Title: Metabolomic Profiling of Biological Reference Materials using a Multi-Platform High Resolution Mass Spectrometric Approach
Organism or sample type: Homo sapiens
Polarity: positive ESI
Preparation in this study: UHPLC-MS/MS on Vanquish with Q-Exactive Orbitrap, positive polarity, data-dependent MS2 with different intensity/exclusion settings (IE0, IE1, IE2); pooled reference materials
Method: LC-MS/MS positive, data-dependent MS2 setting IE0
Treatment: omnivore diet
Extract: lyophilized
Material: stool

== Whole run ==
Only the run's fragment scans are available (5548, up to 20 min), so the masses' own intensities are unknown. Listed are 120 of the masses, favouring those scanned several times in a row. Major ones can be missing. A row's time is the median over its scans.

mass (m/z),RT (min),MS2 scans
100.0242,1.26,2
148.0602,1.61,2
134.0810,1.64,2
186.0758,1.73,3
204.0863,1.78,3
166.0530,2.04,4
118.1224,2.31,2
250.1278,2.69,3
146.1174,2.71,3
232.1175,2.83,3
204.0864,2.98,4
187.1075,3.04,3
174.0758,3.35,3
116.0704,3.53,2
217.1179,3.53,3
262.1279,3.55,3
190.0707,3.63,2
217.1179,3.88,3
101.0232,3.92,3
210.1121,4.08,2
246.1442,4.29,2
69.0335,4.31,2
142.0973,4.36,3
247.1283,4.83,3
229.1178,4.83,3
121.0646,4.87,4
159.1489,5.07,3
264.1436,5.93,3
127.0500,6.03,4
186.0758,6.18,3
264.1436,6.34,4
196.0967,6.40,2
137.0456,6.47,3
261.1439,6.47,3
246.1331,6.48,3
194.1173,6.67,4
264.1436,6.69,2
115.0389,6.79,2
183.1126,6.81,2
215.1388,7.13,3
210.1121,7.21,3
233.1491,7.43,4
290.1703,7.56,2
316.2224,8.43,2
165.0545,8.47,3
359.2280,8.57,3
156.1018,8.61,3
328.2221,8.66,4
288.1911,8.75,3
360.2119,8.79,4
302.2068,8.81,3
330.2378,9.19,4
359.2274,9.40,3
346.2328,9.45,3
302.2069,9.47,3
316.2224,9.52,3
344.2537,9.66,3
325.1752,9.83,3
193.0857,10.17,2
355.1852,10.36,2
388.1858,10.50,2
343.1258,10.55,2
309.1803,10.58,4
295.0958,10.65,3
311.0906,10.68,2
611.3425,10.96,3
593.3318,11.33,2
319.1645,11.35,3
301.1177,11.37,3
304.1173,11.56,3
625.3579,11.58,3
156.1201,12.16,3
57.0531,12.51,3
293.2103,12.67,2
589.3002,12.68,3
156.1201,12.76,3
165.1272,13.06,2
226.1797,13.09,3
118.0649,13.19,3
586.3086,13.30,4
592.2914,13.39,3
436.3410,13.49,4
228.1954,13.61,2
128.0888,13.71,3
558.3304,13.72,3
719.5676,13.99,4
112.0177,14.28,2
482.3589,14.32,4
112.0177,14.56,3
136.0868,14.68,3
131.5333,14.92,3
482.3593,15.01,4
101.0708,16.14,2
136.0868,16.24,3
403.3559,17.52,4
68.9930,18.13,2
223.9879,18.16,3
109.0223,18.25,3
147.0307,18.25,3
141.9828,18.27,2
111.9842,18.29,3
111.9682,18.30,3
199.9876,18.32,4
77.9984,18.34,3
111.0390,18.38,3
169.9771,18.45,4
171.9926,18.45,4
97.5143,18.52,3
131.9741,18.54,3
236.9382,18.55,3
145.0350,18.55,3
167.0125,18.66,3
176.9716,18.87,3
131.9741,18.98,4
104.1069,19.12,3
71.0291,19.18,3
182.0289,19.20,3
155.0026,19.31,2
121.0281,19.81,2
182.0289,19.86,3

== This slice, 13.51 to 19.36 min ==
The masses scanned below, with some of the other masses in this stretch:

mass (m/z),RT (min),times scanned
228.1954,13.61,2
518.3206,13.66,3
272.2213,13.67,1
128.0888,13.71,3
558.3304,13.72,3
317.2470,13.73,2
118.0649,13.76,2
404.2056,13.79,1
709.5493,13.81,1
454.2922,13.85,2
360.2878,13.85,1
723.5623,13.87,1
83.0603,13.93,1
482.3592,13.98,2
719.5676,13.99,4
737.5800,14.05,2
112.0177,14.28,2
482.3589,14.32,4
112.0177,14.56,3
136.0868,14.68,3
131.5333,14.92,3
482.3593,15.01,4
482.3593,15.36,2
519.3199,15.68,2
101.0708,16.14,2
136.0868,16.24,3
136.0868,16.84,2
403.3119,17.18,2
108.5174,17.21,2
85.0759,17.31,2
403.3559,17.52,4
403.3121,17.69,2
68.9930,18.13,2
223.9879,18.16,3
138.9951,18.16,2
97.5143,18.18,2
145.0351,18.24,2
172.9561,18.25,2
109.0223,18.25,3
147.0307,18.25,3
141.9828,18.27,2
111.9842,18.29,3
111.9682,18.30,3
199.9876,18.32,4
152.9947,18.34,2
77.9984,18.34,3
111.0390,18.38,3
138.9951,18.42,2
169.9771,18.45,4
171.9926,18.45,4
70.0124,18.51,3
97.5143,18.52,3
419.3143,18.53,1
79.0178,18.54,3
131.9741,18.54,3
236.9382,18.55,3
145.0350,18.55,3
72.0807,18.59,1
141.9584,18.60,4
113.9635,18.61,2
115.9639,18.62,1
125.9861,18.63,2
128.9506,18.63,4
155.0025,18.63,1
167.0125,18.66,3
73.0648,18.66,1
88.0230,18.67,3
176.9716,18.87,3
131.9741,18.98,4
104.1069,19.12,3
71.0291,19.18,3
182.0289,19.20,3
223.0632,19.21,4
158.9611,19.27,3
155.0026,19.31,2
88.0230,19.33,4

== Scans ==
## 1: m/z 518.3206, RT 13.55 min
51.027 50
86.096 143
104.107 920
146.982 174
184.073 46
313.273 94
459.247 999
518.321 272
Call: LPC 16:0, C24H50NO7P, [M+Na]+ (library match).
Assigned peaks: 86.096 C5H12N+ | 104.107 C5H14NO+ | 146.982 C2H5NaO4P+ | 313.273 C19H37O3+ | 459.247 C21H41NaO7P+ | 518.321 precursor

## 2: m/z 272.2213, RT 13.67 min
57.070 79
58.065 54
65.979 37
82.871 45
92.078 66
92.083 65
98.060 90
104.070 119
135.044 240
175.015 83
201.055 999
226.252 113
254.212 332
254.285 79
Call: Composition C15H30NO3+; not identified further. A better scan would help confirm this.

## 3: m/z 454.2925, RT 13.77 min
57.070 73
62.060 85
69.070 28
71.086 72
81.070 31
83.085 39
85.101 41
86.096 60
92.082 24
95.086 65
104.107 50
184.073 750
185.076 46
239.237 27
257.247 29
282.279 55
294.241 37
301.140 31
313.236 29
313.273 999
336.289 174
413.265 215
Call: Composition C21H45NO7P+; not identified further. (p = 0.94). Likely class: Glycerophospholipids. A better scan would help confirm this.
Assigned peaks: 57.070 C4H9+ | 62.060 C2H8NO+ | 71.086 C5H11+ | 85.101 C6H13+ | 86.096 C5H12N+ | 95.086 C7H11+ | 104.107 C5H14NO+ | 184.073 C5H15NO4P+ | 282.279 C18H36NO+ | 313.273 C19H37O3+ | 413.265 C19H42O7P+

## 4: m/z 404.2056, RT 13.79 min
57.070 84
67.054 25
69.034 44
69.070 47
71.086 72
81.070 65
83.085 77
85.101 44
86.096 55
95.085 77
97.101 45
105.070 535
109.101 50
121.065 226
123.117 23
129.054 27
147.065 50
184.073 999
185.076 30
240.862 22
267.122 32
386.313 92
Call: Ranked ion formulas (unconfirmed): C22H30NO6+, score 0.78. Assuming C22H30NO6+: fragment formulas: 147.065 C6H11O4+, 121.065 C8H9O+, 109.101 C8H13+, 105.070 C8H9+, 97.101 C7H13+, 95.085 C7H11+, 85.101 C6H13+, 83.085 C6H11+, 81.070 C6H9+, 71.086 C5H11+, 69.070 C5H9+, 69.034 C4H5O+, 57.070 C4H9+. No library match.

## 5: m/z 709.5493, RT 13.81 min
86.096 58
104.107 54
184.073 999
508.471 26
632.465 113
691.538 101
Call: A weak lead: PC 29:0, C37H74NO8P, [M+NH4]+. (p = 0.54).
Assigned peaks: 86.096 C5H12N+ | 104.107 C5H14NO+ | 184.073 C5H15NO4P+ | 632.465 C34H67NO7P+ | 691.538 C37H76N2O7P+

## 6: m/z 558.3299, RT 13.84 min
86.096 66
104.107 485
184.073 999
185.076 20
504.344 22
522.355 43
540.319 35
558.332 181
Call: Tentative composition C26H54ClNO7P+. (p = 0.50).
Assigned peaks: 86.096 C5H12N+ | 104.107 C5H14NO+ | 522.355 C26H53NO7P+ | 558.332 precursor

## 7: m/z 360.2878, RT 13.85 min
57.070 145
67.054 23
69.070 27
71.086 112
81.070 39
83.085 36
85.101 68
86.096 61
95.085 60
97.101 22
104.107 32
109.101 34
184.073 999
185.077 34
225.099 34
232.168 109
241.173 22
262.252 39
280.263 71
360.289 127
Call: By mass alone: 95.085 C7H11+, 86.096 C5H12N+, 85.101 C6H13+, 71.086 C5H11+, 57.070 C4H9+. No formula scored well. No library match.

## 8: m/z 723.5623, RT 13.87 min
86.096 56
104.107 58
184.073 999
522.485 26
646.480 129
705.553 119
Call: Tentative composition C38H80N2O8P+. (p = 0.65).
Assigned peaks: 86.096 C5H12N+ | 104.107 C5H14NO+ | 184.073 C5H15NO4P+ | 646.480 C35H69NO7P+ | 705.553 C38H78N2O7P+

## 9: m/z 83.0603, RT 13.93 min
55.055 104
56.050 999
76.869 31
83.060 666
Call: Ion C4H7N2+, likely [M+H]+ of C4H6N2; structure open. A better scan would help confirm this. (p = 0.92).
Assigned peaks: 56.050 C3H6N+ | 83.060 precursor
Chance of each structure for C4H6N2 [M+H]+: Fomepizole, Cc1cn[nH]c1, p=35% | 1-Methylimidazole, Cn1ccnc1, p=7% | 4-methylimidazole, Cc1cnc[nH]1, p=6% | something else, p=52%

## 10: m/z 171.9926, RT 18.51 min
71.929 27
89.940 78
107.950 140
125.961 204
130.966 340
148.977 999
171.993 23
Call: Reads as inorganic or metal-containing ion. (p = 0.80)

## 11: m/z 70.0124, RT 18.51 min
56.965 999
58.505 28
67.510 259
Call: Reads as inorganic or metal-containing ion. A better scan would help confirm this. (p = 0.78)

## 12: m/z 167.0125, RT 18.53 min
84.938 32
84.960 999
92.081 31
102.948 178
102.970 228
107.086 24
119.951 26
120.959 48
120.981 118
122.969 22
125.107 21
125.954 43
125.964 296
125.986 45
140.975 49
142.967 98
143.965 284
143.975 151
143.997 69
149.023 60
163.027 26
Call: Reads as inorganic or metal-containing ion. (p = 0.80)

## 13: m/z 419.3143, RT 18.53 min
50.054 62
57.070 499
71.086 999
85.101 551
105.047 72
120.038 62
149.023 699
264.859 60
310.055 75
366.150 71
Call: Ion C26H43O4+, likely [M+H]+ of C26H42O4; structure open. (p = 0.96). Likely class: Benzene and substituted derivatives.
Assigned peaks: 57.070 C4H9+ | 71.086 C5H11+ | 85.101 C6H13+ | 149.023 C8H5O3+

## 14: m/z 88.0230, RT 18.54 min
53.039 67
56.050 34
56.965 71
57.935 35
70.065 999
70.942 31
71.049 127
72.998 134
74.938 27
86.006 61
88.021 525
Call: No formula scored well. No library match.

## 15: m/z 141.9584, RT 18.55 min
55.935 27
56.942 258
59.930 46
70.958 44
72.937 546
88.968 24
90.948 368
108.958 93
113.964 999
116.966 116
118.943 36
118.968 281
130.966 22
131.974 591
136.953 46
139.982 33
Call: Reads as inorganic or metal-containing ion. (p = 0.80)

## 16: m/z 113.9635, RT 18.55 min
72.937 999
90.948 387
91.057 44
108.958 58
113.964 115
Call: Likely iron adduct ion: FeC2H4NO+. (p = 0.97)

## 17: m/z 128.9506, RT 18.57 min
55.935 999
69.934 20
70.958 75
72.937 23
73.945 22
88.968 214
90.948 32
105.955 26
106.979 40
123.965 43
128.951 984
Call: Reads as inorganic or metal-containing ion. (p = 0.80)

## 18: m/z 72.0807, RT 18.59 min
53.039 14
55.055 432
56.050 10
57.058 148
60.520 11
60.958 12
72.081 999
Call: Ion C4H10N+, likely [M+H]+ of C4H9N; structure open. (p = 0.92).
Assigned peaks: 55.055 C4H7+ | 72.081 precursor
Chance of each structure: Pyrrolidine, C1CCNC1 as [M+H]+, p=25% | 1-amino-2-methylpropan-2-ol, CC(C)(O)CN as [M+H-H2O]+, p=5% | something else, p=70%

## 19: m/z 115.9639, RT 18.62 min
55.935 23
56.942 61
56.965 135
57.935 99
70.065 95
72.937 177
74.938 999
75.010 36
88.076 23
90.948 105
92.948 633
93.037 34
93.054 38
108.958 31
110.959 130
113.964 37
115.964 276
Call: Reads as inorganic or metal-containing ion. (p = 0.80)

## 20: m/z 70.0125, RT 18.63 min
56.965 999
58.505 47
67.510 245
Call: Reads as inorganic or metal-containing ion. A better scan would help confirm this. (p = 0.78)

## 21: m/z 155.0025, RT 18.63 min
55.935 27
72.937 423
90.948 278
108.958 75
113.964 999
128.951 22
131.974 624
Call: Reads as inorganic or metal-containing ion. (p = 0.80)

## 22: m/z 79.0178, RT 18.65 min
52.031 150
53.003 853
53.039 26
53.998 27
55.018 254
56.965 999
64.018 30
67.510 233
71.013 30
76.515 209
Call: Composition C5H3O+; not identified further. Possibly formed in the source.

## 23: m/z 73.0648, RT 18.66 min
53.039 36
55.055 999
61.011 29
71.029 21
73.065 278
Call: Ion C4H9O+, likely [M+H]+ of C4H8O; structure open. (p = 0.88).
Assigned peaks: 55.055 C4H7+ | 73.065 precursor
Chance of each structure for C4H8O [M+H]+: Butanal, CCCC=O, p=18% | 2-methylpropanal, CC(C)C=O, p=9% | Butanone, CCC(C)=O, p=7% | Cyclobutanol, OC1CCC1, p=5% | Tetrahydrofuran, C1CCOC1, p=3% | something else, p=58%

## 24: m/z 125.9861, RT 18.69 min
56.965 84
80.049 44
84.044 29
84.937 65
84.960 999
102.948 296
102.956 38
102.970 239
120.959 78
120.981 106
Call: Reads as inorganic or metal-containing ion. (p = 0.80)

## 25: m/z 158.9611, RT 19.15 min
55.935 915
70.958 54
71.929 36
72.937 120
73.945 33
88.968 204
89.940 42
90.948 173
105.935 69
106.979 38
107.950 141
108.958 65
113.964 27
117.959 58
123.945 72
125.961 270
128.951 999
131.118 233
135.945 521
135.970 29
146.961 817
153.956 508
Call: Reads as inorganic or metal-containing ion. (p = 0.80)

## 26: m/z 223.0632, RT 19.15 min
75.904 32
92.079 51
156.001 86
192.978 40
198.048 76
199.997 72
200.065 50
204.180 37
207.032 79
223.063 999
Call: Reads as siloxane background ion. A better scan would help confirm this. (p = 0.93)

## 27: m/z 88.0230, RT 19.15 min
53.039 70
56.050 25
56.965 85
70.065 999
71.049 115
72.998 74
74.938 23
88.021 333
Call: No formula scored well. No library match.

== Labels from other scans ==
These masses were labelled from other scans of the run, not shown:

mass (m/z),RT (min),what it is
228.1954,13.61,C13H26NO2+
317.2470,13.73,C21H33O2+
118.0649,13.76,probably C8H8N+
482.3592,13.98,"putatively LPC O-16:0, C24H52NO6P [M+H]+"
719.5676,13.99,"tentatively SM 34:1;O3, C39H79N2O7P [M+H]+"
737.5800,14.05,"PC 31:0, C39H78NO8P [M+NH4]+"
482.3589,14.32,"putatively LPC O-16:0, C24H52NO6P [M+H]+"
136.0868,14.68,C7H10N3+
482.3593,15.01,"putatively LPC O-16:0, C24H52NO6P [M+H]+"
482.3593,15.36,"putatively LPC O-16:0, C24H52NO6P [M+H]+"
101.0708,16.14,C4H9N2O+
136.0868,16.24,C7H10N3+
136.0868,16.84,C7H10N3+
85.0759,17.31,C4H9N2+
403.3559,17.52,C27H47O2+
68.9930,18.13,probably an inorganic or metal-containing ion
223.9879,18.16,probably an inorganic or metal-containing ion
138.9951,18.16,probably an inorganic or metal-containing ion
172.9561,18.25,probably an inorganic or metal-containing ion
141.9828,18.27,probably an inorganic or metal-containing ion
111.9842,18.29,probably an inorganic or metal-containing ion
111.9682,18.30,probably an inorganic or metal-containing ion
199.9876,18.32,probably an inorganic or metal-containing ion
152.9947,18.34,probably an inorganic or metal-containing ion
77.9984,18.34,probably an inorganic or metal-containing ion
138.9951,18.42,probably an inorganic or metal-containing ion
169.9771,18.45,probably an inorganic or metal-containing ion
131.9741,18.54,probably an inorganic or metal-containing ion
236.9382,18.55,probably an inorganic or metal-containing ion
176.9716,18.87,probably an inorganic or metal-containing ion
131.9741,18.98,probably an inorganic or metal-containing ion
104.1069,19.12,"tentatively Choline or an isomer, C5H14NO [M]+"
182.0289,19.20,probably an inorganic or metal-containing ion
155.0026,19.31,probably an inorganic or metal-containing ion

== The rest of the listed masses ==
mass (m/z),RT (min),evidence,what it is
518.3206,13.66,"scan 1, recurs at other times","putatively LPC 16:0, C24H50NO7P [M+Na]+ (perhaps background, or a peak's tail)"
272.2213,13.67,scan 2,probably C15H30NO3+
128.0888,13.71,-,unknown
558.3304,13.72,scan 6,tentatively C26H54ClNO7P+
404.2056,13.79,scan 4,unknown
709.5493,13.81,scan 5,"tentatively PC 29:0, C37H74NO8P [M+NH4]+"
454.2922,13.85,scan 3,probably C21H45NO7P+
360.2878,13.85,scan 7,unknown
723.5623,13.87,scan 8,tentatively C38H80N2O8P+
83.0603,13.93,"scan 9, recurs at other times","probably C4H6N2 [M+H]+ (perhaps background, or a peak's tail)"
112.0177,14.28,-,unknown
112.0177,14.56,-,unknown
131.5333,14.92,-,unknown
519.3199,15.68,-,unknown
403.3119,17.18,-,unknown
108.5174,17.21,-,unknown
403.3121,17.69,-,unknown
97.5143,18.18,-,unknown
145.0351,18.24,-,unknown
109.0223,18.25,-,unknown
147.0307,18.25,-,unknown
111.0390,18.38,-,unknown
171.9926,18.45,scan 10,probably an inorganic or metal-containing ion
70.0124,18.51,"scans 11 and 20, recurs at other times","probably an inorganic or metal-containing ion (perhaps background, or a peak's tail)"
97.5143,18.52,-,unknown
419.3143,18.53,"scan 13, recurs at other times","probably C26H42O4 [M+H]+ (perhaps background, or a peak's tail)"
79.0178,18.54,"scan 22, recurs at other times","probably C5H3O+ (perhaps background, or a peak's tail)"
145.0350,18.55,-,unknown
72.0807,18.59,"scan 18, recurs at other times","probably C4H9N [M+H]+ (perhaps background, or a peak's tail)"
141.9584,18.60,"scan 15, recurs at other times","probably an inorganic or metal-containing ion (perhaps background, or a peak's tail)"
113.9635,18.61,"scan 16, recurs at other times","probably an iron adduct ion (perhaps background, or a peak's tail)"
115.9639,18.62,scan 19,probably an inorganic or metal-containing ion
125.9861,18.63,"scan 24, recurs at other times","probably an inorganic or metal-containing ion (perhaps background, or a peak's tail)"
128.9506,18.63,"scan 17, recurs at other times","probably an inorganic or metal-containing ion (perhaps background, or a peak's tail)"
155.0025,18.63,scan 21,probably an inorganic or metal-containing ion
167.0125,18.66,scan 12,probably an inorganic or metal-containing ion
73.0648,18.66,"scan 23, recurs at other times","probably C4H8O [M+H]+ (perhaps background, or a peak's tail)"
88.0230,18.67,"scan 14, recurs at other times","unknown (perhaps background, or a peak's tail)"
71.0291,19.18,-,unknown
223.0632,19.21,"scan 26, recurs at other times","probably a siloxane background ion (perhaps background, or a peak's tail)"
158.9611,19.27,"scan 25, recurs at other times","probably an inorganic or metal-containing ion (perhaps background, or a peak's tail)"
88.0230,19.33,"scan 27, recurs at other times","unknown (perhaps background, or a peak's tail)"